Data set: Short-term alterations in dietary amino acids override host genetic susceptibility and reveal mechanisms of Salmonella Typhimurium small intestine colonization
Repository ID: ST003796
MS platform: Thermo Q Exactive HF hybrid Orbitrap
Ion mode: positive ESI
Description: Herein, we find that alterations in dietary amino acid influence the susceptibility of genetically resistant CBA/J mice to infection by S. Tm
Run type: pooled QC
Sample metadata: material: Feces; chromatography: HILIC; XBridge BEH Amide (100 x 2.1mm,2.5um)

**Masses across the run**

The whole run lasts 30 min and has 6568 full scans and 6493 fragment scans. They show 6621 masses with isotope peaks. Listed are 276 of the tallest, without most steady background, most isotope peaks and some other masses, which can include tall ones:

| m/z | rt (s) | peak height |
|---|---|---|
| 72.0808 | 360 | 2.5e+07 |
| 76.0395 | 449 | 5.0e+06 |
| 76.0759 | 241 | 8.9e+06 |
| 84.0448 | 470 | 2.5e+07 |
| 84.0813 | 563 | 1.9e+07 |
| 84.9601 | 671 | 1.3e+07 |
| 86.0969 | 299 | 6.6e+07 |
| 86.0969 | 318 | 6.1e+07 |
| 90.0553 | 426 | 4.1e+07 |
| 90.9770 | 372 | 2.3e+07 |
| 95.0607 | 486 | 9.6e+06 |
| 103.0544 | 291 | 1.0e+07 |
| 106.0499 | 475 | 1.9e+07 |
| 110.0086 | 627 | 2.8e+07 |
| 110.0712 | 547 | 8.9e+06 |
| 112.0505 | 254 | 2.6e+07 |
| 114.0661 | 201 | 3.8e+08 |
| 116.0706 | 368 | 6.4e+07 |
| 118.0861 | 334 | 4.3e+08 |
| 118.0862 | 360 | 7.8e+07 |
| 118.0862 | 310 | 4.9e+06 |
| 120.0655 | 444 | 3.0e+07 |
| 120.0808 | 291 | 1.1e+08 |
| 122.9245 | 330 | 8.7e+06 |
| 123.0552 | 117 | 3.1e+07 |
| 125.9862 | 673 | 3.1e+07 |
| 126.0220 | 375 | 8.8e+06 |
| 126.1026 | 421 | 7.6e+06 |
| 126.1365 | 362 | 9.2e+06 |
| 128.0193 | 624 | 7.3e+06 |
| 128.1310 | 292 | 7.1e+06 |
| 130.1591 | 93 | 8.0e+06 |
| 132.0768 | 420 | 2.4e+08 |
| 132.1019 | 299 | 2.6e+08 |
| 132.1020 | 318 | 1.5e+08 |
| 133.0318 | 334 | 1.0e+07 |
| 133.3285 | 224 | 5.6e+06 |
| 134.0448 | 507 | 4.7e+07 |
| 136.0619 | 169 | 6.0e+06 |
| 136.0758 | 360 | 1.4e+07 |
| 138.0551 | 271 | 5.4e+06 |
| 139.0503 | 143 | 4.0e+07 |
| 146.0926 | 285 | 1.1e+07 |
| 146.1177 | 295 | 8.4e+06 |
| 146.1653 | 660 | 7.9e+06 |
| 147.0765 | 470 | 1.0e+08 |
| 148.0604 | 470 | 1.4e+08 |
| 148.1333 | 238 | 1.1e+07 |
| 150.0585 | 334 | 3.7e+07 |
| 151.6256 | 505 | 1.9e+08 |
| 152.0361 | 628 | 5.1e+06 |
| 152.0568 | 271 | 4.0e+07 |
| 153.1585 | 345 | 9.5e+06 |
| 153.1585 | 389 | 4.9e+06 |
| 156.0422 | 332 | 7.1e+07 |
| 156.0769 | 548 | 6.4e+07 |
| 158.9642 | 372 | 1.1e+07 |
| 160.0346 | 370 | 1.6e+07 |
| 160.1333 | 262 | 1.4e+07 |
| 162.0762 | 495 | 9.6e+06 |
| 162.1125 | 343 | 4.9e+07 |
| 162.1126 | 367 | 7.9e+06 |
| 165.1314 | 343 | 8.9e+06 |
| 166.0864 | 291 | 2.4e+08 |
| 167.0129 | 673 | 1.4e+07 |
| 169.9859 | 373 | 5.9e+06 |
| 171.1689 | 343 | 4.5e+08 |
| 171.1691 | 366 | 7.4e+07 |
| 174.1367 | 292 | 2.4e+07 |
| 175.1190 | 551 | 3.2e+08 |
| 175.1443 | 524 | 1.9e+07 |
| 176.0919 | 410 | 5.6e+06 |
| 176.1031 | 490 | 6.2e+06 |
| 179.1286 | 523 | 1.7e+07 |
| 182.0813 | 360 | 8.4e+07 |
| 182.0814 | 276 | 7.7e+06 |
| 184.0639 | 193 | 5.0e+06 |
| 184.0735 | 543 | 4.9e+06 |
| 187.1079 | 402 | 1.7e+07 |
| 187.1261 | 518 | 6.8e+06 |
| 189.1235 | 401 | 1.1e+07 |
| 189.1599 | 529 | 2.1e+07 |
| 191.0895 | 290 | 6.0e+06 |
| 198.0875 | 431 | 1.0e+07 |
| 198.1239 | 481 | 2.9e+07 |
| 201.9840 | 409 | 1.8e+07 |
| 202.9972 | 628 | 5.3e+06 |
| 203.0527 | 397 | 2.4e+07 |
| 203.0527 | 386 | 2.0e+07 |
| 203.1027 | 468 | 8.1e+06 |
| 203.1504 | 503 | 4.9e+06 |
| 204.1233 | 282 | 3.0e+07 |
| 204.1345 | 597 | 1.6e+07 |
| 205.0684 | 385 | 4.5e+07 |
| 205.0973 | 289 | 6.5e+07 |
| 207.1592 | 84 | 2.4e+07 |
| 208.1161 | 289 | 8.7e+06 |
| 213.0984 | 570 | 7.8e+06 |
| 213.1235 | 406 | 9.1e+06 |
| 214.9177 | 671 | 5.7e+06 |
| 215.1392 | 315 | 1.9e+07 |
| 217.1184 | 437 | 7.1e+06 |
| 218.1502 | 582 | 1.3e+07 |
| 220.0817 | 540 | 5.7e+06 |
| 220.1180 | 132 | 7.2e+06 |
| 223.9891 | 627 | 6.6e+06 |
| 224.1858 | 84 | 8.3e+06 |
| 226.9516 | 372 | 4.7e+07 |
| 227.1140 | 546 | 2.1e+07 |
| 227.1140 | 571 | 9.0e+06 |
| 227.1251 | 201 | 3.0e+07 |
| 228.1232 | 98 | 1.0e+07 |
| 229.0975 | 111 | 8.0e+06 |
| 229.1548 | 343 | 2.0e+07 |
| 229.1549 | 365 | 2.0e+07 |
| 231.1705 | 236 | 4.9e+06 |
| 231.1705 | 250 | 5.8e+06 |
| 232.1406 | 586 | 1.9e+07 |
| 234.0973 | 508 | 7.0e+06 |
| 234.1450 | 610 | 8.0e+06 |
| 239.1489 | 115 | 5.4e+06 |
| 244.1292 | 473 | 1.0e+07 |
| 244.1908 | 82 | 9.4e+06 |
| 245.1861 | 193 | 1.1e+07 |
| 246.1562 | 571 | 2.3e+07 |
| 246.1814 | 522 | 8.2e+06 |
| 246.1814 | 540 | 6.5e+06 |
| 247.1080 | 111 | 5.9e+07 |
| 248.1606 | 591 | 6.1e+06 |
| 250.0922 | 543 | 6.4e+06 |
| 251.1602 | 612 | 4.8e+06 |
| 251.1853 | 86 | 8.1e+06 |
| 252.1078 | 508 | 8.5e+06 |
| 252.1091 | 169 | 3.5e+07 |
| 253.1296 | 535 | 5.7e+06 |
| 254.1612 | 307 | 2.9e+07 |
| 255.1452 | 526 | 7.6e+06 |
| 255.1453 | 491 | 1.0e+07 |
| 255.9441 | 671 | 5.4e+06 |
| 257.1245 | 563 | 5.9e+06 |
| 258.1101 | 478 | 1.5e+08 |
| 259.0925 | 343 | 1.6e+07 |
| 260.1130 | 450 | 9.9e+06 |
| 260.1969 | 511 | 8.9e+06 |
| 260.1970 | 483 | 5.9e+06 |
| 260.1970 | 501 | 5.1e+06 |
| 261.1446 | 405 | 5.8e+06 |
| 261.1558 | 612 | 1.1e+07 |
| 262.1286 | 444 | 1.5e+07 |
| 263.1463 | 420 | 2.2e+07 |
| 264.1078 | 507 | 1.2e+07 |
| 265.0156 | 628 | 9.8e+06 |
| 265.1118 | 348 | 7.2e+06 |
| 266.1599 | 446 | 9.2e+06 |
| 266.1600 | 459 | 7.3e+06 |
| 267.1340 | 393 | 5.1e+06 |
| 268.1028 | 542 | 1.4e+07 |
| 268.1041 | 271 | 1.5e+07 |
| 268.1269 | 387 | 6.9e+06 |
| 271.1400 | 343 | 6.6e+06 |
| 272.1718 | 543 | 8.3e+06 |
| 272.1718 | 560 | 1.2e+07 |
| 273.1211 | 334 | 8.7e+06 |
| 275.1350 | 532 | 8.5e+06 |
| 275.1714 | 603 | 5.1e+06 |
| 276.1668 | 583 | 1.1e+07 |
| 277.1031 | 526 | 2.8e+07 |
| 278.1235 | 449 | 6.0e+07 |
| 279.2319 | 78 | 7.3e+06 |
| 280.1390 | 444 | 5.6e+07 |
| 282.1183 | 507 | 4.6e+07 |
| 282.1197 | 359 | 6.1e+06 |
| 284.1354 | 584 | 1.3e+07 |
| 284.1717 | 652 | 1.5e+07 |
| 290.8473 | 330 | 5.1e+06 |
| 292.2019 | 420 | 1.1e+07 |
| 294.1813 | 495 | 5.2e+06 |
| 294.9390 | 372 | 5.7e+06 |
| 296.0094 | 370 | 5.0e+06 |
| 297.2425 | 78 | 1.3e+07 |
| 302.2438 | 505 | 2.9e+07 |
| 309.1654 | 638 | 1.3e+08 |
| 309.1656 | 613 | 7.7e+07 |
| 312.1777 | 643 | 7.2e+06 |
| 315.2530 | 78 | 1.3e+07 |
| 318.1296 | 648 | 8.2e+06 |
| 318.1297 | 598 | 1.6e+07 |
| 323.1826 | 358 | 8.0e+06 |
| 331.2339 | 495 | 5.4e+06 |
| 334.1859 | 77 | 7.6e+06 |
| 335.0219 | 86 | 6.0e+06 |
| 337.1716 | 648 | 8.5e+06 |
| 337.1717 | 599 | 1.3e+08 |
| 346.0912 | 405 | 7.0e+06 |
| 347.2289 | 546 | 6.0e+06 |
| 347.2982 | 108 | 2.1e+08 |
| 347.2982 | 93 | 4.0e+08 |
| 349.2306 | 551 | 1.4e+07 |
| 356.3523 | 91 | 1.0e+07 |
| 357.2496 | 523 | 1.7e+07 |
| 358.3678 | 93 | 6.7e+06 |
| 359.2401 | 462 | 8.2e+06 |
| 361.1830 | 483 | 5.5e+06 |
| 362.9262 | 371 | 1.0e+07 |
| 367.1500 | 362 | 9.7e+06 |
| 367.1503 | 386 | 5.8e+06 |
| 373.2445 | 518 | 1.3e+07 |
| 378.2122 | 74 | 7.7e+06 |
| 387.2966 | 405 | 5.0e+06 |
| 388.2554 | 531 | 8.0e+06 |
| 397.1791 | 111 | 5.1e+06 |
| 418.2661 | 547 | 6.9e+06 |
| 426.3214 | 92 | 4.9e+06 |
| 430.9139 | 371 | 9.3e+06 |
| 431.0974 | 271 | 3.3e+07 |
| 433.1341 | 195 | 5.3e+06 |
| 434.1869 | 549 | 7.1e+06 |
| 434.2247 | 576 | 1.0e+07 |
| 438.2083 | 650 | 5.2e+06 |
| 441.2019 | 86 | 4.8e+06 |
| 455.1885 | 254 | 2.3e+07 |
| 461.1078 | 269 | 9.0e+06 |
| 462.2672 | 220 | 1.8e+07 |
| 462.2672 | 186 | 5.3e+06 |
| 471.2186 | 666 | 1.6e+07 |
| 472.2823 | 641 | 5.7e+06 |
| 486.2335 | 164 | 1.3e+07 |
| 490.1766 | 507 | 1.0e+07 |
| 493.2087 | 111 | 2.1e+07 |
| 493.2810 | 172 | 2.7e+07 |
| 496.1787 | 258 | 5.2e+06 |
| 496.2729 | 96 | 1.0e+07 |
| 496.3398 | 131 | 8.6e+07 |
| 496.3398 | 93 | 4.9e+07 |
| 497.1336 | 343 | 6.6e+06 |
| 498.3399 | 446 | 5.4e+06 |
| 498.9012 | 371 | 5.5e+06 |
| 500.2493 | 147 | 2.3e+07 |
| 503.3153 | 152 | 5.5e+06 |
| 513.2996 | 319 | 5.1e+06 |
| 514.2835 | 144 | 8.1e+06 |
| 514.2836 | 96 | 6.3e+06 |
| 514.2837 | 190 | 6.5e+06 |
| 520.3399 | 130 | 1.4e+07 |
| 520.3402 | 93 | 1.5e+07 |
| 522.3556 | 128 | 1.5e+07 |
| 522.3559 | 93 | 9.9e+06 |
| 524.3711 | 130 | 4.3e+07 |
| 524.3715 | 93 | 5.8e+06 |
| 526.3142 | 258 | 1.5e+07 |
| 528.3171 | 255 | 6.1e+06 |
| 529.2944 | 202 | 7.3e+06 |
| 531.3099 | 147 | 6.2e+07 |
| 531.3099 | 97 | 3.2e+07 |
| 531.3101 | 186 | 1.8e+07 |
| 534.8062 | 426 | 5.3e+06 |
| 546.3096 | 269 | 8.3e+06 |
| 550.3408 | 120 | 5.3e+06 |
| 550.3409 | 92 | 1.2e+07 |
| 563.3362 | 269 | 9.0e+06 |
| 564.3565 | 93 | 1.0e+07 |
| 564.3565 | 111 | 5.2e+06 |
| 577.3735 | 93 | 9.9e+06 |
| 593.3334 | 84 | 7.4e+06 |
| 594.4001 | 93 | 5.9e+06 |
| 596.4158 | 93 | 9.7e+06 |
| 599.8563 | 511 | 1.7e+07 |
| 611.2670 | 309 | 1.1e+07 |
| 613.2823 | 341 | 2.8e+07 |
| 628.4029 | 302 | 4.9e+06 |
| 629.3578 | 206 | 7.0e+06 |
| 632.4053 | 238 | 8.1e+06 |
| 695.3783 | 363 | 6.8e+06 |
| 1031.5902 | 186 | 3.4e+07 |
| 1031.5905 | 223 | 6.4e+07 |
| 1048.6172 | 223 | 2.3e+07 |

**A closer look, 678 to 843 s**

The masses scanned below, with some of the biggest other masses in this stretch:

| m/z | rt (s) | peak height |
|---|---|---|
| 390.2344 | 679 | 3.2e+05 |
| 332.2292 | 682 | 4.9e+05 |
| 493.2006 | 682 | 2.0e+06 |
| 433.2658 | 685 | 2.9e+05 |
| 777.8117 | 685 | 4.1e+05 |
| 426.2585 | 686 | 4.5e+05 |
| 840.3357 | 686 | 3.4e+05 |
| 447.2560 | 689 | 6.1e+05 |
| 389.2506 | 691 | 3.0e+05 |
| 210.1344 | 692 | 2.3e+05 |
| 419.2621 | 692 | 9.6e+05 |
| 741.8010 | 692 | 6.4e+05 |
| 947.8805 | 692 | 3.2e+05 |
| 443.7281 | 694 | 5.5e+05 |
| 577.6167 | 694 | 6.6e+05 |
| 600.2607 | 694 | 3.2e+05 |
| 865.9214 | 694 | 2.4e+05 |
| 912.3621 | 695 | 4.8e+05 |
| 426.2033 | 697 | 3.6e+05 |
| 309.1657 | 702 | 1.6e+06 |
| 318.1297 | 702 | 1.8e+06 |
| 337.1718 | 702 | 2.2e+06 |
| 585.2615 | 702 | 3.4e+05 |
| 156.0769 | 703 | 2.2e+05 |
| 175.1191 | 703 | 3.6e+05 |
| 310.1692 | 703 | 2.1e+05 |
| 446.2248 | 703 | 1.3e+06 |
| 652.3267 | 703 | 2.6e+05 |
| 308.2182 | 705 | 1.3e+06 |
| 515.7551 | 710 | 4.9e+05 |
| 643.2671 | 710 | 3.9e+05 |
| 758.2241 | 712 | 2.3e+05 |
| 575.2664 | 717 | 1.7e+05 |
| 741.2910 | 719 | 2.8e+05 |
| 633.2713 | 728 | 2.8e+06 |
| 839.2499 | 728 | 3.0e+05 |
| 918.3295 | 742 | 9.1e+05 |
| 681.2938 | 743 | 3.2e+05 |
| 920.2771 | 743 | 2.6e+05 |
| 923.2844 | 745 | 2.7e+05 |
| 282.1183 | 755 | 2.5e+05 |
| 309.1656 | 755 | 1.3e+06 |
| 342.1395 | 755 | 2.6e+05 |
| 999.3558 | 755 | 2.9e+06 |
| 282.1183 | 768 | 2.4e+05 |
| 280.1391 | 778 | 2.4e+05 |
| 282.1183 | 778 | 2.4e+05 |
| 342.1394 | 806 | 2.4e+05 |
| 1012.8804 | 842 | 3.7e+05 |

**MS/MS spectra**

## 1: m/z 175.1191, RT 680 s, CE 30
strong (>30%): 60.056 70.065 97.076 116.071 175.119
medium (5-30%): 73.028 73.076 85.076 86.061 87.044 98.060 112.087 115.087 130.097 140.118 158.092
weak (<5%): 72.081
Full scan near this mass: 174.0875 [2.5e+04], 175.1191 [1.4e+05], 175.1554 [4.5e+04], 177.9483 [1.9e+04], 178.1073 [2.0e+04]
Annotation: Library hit: Arginine; C6H14N4O2; [M+H]+; N=C(N)NCCCC(N)C(=O)O. Class: Organic acids and derivatives / Carboxylic acids and derivatives.
Peak assignments:
m/z 70.065 C4H8N+
m/z 72.081 C4H10N+
m/z 97.076 C5H9N2+ (loss of CH6N2O2)
m/z 98.060 C5H8NO+ (loss of CH7N3O)
m/z 112.087 C5H10N3+ (loss of CH5NO2)
m/z 115.087 C5H11N2O+ (loss of CH4N2O)
m/z 116.071 C5H10NO2+ (loss of CH5N3)
m/z 130.097 C5H12N3O+ (loss of CH3NO)
m/z 158.092 C6H12N3O2+ (loss of NH3)
m/z 175.119 precursor

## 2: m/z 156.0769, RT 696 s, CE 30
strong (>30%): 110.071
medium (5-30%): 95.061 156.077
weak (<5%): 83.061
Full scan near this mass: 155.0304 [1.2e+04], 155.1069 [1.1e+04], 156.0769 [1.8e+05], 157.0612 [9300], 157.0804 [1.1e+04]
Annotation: C6H9N3O2, seen as [M+H]+; assigned to histidine, NC(Cc1c[nH]cn1)C(=O)O. Confidence 0.91. Likely class: Carboxylic acids and derivatives.
Peak assignments:
m/z 95.061 C5H7N2+ (loss of CH3NO2)
m/z 110.071 C5H8N3+ histidine immonium
m/z 156.077 precursor
Candidates for C6H9N3O2 [M+H]+, with the chance of each:
histidine, NC(Cc1c[nH]cn1)C(=O)O: 0.91
something else: 0.09

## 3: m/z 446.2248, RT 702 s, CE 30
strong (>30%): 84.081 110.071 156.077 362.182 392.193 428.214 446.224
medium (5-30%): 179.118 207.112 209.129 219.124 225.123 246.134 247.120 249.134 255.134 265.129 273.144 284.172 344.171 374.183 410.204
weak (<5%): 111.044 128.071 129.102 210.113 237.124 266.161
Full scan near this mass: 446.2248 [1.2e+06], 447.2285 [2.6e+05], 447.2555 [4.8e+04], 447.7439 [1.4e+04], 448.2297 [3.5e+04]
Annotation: Likely formula C18H31N5O8 ([M+H]+, ion C18H32N5O8+). Confidence 0.97.
Peak assignments:
m/z 84.081 C5H10N+
m/z 110.071 C5H8N3+
m/z 111.044 C6H7O2+
m/z 128.071 C6H10NO2+
m/z 129.102 C6H13N2O+
m/z 156.077 C6H10N3O2+
m/z 179.118 C10H15N2O+
m/z 207.112 C11H15N2O2+
m/z 209.129 C11H17N2O2+
m/z 210.113 C11H16NO3+
m/z 219.124 C11H15N4O+
m/z 225.123 C11H17N2O3+
m/z 237.124 C12H17N2O3+
m/z 246.134 C11H20NO5+
m/z 247.120 C14H17NO3+•
m/z 255.134 C12H19N2O4+
m/z 266.161 C12H20N5O2+
m/z 273.144 C12H21N2O5+
m/z 284.172 C12H22N5O3+
m/z 344.171 C16H26NO7+
m/z 362.182 C17H24N5O4+
m/z 374.183 C18H24N5O4+
m/z 392.193 C18H26N5O5+ (loss of 3 H2O)
m/z 410.204 C18H28N5O6+ (loss of 2 H2O)
m/z 428.214 C18H30N5O7+ (loss of H2O)
m/z 446.224 precursor
Candidates for C18H31N5O8 [M+H]+, with the chance of each:
NCCCCC(NCC(=O)C(O)C(O)C(O)CO)C(=O)NC(Cc1cnc[nH]1)C(=O)O (in silico): 0.06
NC(CCCCNCC(=O)C(O)C(O)C(O)CO)C(=O)NC(Cc1cnc[nH]1)C(=O)O (in silico): 0.06
something else: 0.88

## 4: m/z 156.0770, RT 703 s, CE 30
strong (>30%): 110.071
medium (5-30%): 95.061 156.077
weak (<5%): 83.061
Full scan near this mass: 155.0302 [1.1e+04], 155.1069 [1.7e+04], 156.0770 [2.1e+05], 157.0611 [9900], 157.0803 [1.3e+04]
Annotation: C6H9N3O2, seen as [M+H]+; assigned to histidine, NC(Cc1c[nH]cn1)C(=O)O. Confidence 0.90. Likely class: Carboxylic acids and derivatives.
Peak assignments:
m/z 95.061 C5H7N2+ (loss of CH3NO2)
m/z 110.071 C5H8N3+ histidine immonium
m/z 156.077 precursor
Candidates for C6H9N3O2 [M+H]+, with the chance of each:
histidine, NC(Cc1c[nH]cn1)C(=O)O: 0.90
something else: 0.10

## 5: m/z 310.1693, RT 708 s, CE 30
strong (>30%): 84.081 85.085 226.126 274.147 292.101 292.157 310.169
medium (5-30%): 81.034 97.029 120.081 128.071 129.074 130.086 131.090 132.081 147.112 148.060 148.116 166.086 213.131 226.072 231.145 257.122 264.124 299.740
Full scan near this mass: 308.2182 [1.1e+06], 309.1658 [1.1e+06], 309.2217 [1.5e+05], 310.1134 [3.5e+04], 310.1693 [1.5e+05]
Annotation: The ion is C12H25N2O7+. What was isolated is the M+1 isotope of that ion.

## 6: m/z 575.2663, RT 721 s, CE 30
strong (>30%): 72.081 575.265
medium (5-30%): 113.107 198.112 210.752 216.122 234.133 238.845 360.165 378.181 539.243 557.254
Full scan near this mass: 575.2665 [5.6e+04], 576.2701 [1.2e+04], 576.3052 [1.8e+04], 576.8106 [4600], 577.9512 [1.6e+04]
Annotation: Formula C25H32F2N10O4 ([M+H]+), rings plus double bonds: 14. No structure assigned.
Peak assignments:
m/z 72.081 C4H10N+
m/z 113.107 C6H13N2+
m/z 198.112 C10H16NO3+
m/z 539.243 C25H29F2N10O2+ (loss of 2 H2O)
m/z 557.254 C25H31F2N10O3+ (loss of H2O)
m/z 575.265 precursor

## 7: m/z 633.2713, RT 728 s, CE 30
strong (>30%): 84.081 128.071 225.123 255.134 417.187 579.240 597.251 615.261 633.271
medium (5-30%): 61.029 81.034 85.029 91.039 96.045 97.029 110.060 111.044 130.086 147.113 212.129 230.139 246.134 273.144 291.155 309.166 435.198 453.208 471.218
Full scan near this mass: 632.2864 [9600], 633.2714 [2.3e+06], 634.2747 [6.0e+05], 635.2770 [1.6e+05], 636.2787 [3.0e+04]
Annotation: Likely formula C24H44N2O17 ([M+H]+, ion C24H45N2O17+). Confidence 0.94.
Peak assignments:
m/z 61.029 C2H5O2+
m/z 81.034 C5H5O+
m/z 84.081 C5H10N+
m/z 85.029 C4H5O2+
m/z 91.039 C3H7O3+
m/z 96.045 C5H6NO+
m/z 97.029 C5H5O2+
m/z 110.060 C6H8NO+
m/z 111.044 C6H7O2+
m/z 128.071 C6H10NO2+
m/z 130.086 C6H12NO2+
m/z 147.113 C6H15N2O2+
m/z 212.129 C11H18NO3+
m/z 225.123 C11H17N2O3+
m/z 230.139 C11H20NO4+
m/z 246.134 C11H20NO5+
m/z 255.134 C12H19N2O4+
m/z 273.144 C12H21N2O5+
m/z 291.155 C12H23N2O6+
m/z 309.166 C12H25N2O7+
m/z 435.198 C18H31N2O10+
m/z 453.208 C18H33N2O11+
m/z 471.218 C18H35N2O12+
m/z 579.240 C24H39N2O14+ (loss of 3 H2O)
m/z 597.251 C24H41N2O15+ (loss of 2 H2O)
m/z 615.261 C24H43N2O16+ (loss of H2O)
m/z 633.271 precursor

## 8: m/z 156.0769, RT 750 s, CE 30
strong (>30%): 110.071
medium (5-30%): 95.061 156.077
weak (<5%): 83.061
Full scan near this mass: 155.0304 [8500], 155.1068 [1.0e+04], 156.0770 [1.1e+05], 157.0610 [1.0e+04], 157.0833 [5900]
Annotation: The ion is C6H10N3O2+. Confidence 1.00.
Peak assignments:
m/z 95.061 C5H7N2+ (loss of CH3NO2)
m/z 110.071 C5H8N3+ (loss of CH2O2)
m/z 156.077 precursor

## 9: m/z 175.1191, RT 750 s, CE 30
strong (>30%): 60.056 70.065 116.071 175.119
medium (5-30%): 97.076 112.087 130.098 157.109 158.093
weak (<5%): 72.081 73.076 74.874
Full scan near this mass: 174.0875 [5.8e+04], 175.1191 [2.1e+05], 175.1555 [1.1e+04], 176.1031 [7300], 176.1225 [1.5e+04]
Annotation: Arginine, C6H14N4O2, [M+H]+, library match (level 2). SMILES N=C(N)NCCCC(N)C(=O)O.
Peak assignments:
m/z 70.065 C4H8N+
m/z 72.081 C4H10N+
m/z 112.087 C5H10N3+ (loss of CH5NO2)
m/z 116.071 C5H10NO2+ (loss of CH5N3)
m/z 130.098 C5H12N3O+ (loss of CH3NO)
m/z 157.109 C6H13N4O+ (loss of H2O)
m/z 158.093 C6H12N3O2+ (loss of NH3)
m/z 175.119 precursor

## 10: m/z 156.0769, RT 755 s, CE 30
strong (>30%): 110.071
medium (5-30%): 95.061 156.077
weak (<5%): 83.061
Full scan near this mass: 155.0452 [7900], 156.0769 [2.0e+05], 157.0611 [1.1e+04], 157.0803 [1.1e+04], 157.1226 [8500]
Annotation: The ion is C6H10N3O2+. Confidence 1.00. Likely class: Carboxylic acids and derivatives.
Peak assignments:
m/z 95.061 C5H7N2+ (loss of CH3NO2)
m/z 110.071 C5H8N3+ (loss of CH2O2)
m/z 156.077 precursor

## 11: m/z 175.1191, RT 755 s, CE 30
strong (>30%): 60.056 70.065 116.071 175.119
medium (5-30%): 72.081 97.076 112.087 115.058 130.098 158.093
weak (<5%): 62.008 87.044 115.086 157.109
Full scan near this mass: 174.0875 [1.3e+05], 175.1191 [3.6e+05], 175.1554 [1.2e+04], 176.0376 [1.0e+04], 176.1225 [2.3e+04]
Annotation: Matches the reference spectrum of Arginine. Formula C6H14N4O2, ion [M+H]+, structure N=C(N)NCCCC(N)C(=O)O. No standard was run, so an isomer is possible. Belongs to Carboxylic acids and derivatives.
Peak assignments:
m/z 70.065 C4H8N+
m/z 72.081 C4H10N+
m/z 112.087 C5H10N3+ (loss of CH5NO2)
m/z 115.086 C5H11N2O+ (loss of CH4N2O)
m/z 116.071 C5H10NO2+ (loss of CH5N3)
m/z 130.098 C5H12N3O+ (loss of CH3NO)
m/z 157.109 C6H13N4O+ (loss of H2O)
m/z 158.093 C6H12N3O2+ (loss of NH3)
m/z 175.119 precursor

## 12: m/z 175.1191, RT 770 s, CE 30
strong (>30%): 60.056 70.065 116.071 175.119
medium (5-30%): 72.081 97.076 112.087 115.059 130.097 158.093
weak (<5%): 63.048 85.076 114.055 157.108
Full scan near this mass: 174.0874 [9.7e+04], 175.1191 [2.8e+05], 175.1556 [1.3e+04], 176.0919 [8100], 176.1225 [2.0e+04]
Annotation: Putatively Arginine (C6H14N4O2, [M+H]+): C(=O)(O)C(N)CCCNC(=N)N.
Peak assignments:
m/z 70.065 C4H8N+
m/z 72.081 C4H10N+
m/z 112.087 C5H10N3+ (loss of CH5NO2)
m/z 116.071 C5H10NO2+ (loss of CH5N3)
m/z 130.097 C5H12N3O+ (loss of CH3NO)
m/z 157.108 C6H13N4O+ (loss of H2O)
m/z 158.093 C6H12N3O2+ (loss of NH3)
m/z 175.119 precursor

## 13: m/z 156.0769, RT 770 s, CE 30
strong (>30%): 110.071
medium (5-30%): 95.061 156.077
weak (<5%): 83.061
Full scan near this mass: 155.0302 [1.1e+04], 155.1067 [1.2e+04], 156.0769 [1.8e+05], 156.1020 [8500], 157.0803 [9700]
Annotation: The ion is C6H10N3O2+. Confidence 1.00. Likely class: Carboxylic acids and derivatives.
Peak assignments:
m/z 95.061 C5H7N2+ (loss of CH3NO2)
m/z 110.071 C5H8N3+ (loss of CH2O2)
m/z 156.077 precursor

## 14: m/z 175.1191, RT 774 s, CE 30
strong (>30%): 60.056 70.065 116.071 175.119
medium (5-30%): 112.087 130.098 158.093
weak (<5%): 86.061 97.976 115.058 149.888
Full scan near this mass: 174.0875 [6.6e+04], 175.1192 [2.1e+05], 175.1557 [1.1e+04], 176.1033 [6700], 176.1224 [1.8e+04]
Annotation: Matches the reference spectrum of Arginine. Formula C6H14N4O2, ion [M+H]+, structure N=C(N)NCCCC(N)C(=O)O. (Organic acids and derivatives / Carboxylic acids and derivatives).
Peak assignments:
m/z 70.065 C4H8N+
m/z 116.071 C5H10NO2+ (loss of CH5N3)
m/z 130.098 C5H12N3O+ (loss of CH3NO)
m/z 158.093 C6H12N3O2+ (loss of NH3)
m/z 175.119 precursor

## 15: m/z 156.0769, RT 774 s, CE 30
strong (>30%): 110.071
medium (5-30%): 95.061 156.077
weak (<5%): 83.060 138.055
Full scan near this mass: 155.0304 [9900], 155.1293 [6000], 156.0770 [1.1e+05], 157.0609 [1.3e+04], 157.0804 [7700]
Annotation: The ion is C6H10N3O2+. Confidence 1.00.
Peak assignments:
m/z 95.061 C5H7N2+ (loss of CH3NO2)
m/z 110.071 C5H8N3+ (loss of CH2O2)
m/z 156.077 precursor

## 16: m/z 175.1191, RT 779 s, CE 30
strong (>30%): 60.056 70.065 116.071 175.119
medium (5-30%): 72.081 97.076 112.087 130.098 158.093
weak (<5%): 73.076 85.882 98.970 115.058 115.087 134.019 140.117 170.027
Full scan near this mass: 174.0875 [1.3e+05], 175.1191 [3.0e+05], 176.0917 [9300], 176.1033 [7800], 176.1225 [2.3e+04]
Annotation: [M+H]+, C6H14N4O2, N=C(N)NCCCC(N)C(=O)O, Arginine [level 2]. Belongs to Organic acids and derivatives > Carboxylic acids and derivatives.
Peak assignments:
m/z 70.065 C4H8N+
m/z 72.081 C4H10N+
m/z 112.087 C5H10N3+ (loss of CH5NO2)
m/z 115.087 C5H11N2O+ (loss of CH4N2O)
m/z 116.071 C5H10NO2+ (loss of CH5N3)
m/z 130.098 C5H12N3O+ (loss of CH3NO)
m/z 158.093 C6H12N3O2+ (loss of NH3)
m/z 175.119 precursor

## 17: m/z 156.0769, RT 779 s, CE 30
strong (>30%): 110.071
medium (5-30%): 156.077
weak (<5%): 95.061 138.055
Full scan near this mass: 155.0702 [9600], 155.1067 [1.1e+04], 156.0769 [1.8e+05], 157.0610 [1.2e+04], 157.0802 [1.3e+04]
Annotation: The ion is C6H10N3O2+. Confidence 1.00. Likely class: Carboxylic acids and derivatives.
Peak assignments:
m/z 95.061 C5H7N2+ (loss of CH3NO2)
m/z 110.071 C5H8N3+ (loss of CH2O2)
m/z 156.077 precursor

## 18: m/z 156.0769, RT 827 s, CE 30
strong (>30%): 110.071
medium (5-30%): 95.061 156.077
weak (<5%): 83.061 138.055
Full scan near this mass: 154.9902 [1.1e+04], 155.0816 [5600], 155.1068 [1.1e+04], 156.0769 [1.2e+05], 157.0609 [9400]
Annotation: C6H9N3O2, seen as [M+H]+; assigned to histidine, NC(Cc1c[nH]cn1)C(=O)O. Confidence 0.95. Likely class: Carboxylic acids and derivatives.
Peak assignments:
m/z 95.061 C5H7N2+ (loss of CH3NO2)
m/z 110.071 C5H8N3+ histidine immonium
m/z 156.077 precursor
Candidates for C6H9N3O2 [M+H]+, with the chance of each:
histidine, NC(Cc1c[nH]cn1)C(=O)O: 0.95
something else: 0.05

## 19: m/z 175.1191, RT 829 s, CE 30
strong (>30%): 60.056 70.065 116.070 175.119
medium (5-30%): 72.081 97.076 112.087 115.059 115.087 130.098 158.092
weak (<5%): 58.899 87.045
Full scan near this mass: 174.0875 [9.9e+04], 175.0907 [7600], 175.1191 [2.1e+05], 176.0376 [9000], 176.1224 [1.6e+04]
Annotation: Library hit: Arginine; C6H14N4O2; [M+H]+; N=C(N)NCCCC(N)C(=O)O. Belongs to Carboxylic acids and derivatives.
Peak assignments:
m/z 70.065 C4H8N+
m/z 72.081 C4H10N+
m/z 112.087 C5H10N3+ (loss of CH5NO2)
m/z 115.087 C5H11N2O+ (loss of CH4N2O)
m/z 116.070 C5H10NO2+ (loss of CH5N3)
m/z 130.098 C5H12N3O+ (loss of CH3NO)
m/z 158.092 C6H12N3O2+ (loss of NH3)
m/z 175.119 precursor

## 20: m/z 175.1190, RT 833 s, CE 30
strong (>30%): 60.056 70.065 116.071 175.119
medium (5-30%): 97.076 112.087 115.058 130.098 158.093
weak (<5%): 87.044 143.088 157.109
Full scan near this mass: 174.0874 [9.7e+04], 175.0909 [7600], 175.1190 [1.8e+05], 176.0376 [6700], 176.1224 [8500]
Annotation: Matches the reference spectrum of Arginine. Formula C6H14N4O2, ion [M+H]+, structure N=C(N)NCCCC(N)C(=O)O. Class: Organic acids and derivatives / Carboxylic acids and derivatives.
Peak assignments:
m/z 70.065 C4H8N+
m/z 112.087 C5H10N3+ (loss of CH5NO2)
m/z 116.071 C5H10NO2+ (loss of CH5N3)
m/z 130.098 C5H12N3O+ (loss of CH3NO)
m/z 157.109 C6H13N4O+ (loss of H2O)
m/z 158.093 C6H12N3O2+ (loss of NH3)
m/z 175.119 precursor

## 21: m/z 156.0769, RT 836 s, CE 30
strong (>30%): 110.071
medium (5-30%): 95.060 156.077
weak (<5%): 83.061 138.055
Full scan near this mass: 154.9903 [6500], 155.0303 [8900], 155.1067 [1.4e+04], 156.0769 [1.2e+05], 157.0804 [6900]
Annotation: C6H9N3O2, seen as [M+H]+; assigned to histidine, NC(Cc1c[nH]cn1)C(=O)O. Confidence 0.95. Likely class: Carboxylic acids and derivatives.
Peak assignments:
m/z 95.060 C5H7N2+ (loss of CH3NO2)
m/z 110.071 C5H8N3+ histidine immonium
m/z 156.077 precursor
Candidates for C6H9N3O2 [M+H]+, with the chance of each:
histidine, NC(Cc1c[nH]cn1)C(=O)O: 0.95
something else: 0.05

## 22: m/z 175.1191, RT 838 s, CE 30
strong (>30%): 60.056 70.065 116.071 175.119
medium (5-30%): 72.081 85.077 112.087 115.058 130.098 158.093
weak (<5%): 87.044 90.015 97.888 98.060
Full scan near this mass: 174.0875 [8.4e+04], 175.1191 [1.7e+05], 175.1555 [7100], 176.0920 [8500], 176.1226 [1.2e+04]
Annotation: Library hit: Arginine; C6H14N4O2; [M+H]+; N=C(N)NCCCC(N)C(=O)O. Compound class: Organic acids and derivatives / Carboxylic acids and derivatives.
Peak assignments:
m/z 70.065 C4H8N+
m/z 72.081 C4H10N+
m/z 112.087 C5H10N3+ (loss of CH5NO2)
m/z 116.071 C5H10NO2+ (loss of CH5N3)
m/z 130.098 C5H12N3O+ (loss of CH3NO)
m/z 158.093 C6H12N3O2+ (loss of NH3)
m/z 175.119 precursor

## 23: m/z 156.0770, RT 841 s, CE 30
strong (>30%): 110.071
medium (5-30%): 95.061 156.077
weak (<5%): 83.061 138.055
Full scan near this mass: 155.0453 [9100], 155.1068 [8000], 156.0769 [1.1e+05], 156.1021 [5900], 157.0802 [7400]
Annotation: C6H9N3O2, seen as [M+H]+; assigned to histidine, NC(Cc1c[nH]cn1)C(=O)O. Confidence 0.95.
Peak assignments:
m/z 95.061 C5H7N2+ (loss of CH3NO2)
m/z 110.071 C5H8N3+ histidine immonium
m/z 156.077 precursor
Candidates for C6H9N3O2 [M+H]+, with the chance of each:
histidine, NC(Cc1c[nH]cn1)C(=O)O: 0.95
something else: 0.05

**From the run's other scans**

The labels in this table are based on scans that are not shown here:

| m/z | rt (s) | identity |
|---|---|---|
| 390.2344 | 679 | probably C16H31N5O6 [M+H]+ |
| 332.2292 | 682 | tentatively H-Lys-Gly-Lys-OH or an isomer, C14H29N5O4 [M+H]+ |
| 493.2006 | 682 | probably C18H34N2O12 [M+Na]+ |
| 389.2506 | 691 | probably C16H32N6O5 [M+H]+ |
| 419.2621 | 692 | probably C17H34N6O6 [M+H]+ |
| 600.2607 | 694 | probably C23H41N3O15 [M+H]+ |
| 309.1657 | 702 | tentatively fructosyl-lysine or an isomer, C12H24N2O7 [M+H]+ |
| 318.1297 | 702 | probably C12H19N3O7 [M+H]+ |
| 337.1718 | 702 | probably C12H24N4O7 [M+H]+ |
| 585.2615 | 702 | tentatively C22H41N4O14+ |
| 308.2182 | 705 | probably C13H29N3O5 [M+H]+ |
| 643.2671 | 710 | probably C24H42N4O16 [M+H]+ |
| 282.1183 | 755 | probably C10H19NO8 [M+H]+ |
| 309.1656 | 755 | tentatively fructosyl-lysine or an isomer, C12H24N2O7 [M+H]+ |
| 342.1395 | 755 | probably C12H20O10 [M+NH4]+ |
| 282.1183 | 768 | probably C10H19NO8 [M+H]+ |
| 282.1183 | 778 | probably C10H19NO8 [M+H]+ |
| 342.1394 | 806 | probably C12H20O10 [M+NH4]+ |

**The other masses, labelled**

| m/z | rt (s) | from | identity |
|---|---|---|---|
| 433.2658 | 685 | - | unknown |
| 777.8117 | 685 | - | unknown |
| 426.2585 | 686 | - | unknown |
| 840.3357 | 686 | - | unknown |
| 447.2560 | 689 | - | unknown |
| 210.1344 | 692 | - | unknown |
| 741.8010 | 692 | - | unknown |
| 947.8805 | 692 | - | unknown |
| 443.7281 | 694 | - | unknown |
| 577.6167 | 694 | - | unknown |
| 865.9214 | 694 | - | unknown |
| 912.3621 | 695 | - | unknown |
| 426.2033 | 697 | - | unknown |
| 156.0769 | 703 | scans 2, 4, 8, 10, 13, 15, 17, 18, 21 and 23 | histidine, C6H9N3O2 [M+H]+ |
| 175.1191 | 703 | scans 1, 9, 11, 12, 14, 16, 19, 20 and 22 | putatively Arginine, C6H14N4O2 [M+H]+ |
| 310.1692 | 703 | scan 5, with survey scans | probably an isotope peak of 309.1657 |
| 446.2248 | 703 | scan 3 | probably C18H31N5O8 [M+H]+ |
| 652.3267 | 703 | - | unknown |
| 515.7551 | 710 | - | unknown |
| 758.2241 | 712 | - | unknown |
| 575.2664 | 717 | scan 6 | probably C25H32F2N10O4 [M+H]+ |
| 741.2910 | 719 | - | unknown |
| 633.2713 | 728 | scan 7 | probably C24H44N2O17 [M+H]+ |
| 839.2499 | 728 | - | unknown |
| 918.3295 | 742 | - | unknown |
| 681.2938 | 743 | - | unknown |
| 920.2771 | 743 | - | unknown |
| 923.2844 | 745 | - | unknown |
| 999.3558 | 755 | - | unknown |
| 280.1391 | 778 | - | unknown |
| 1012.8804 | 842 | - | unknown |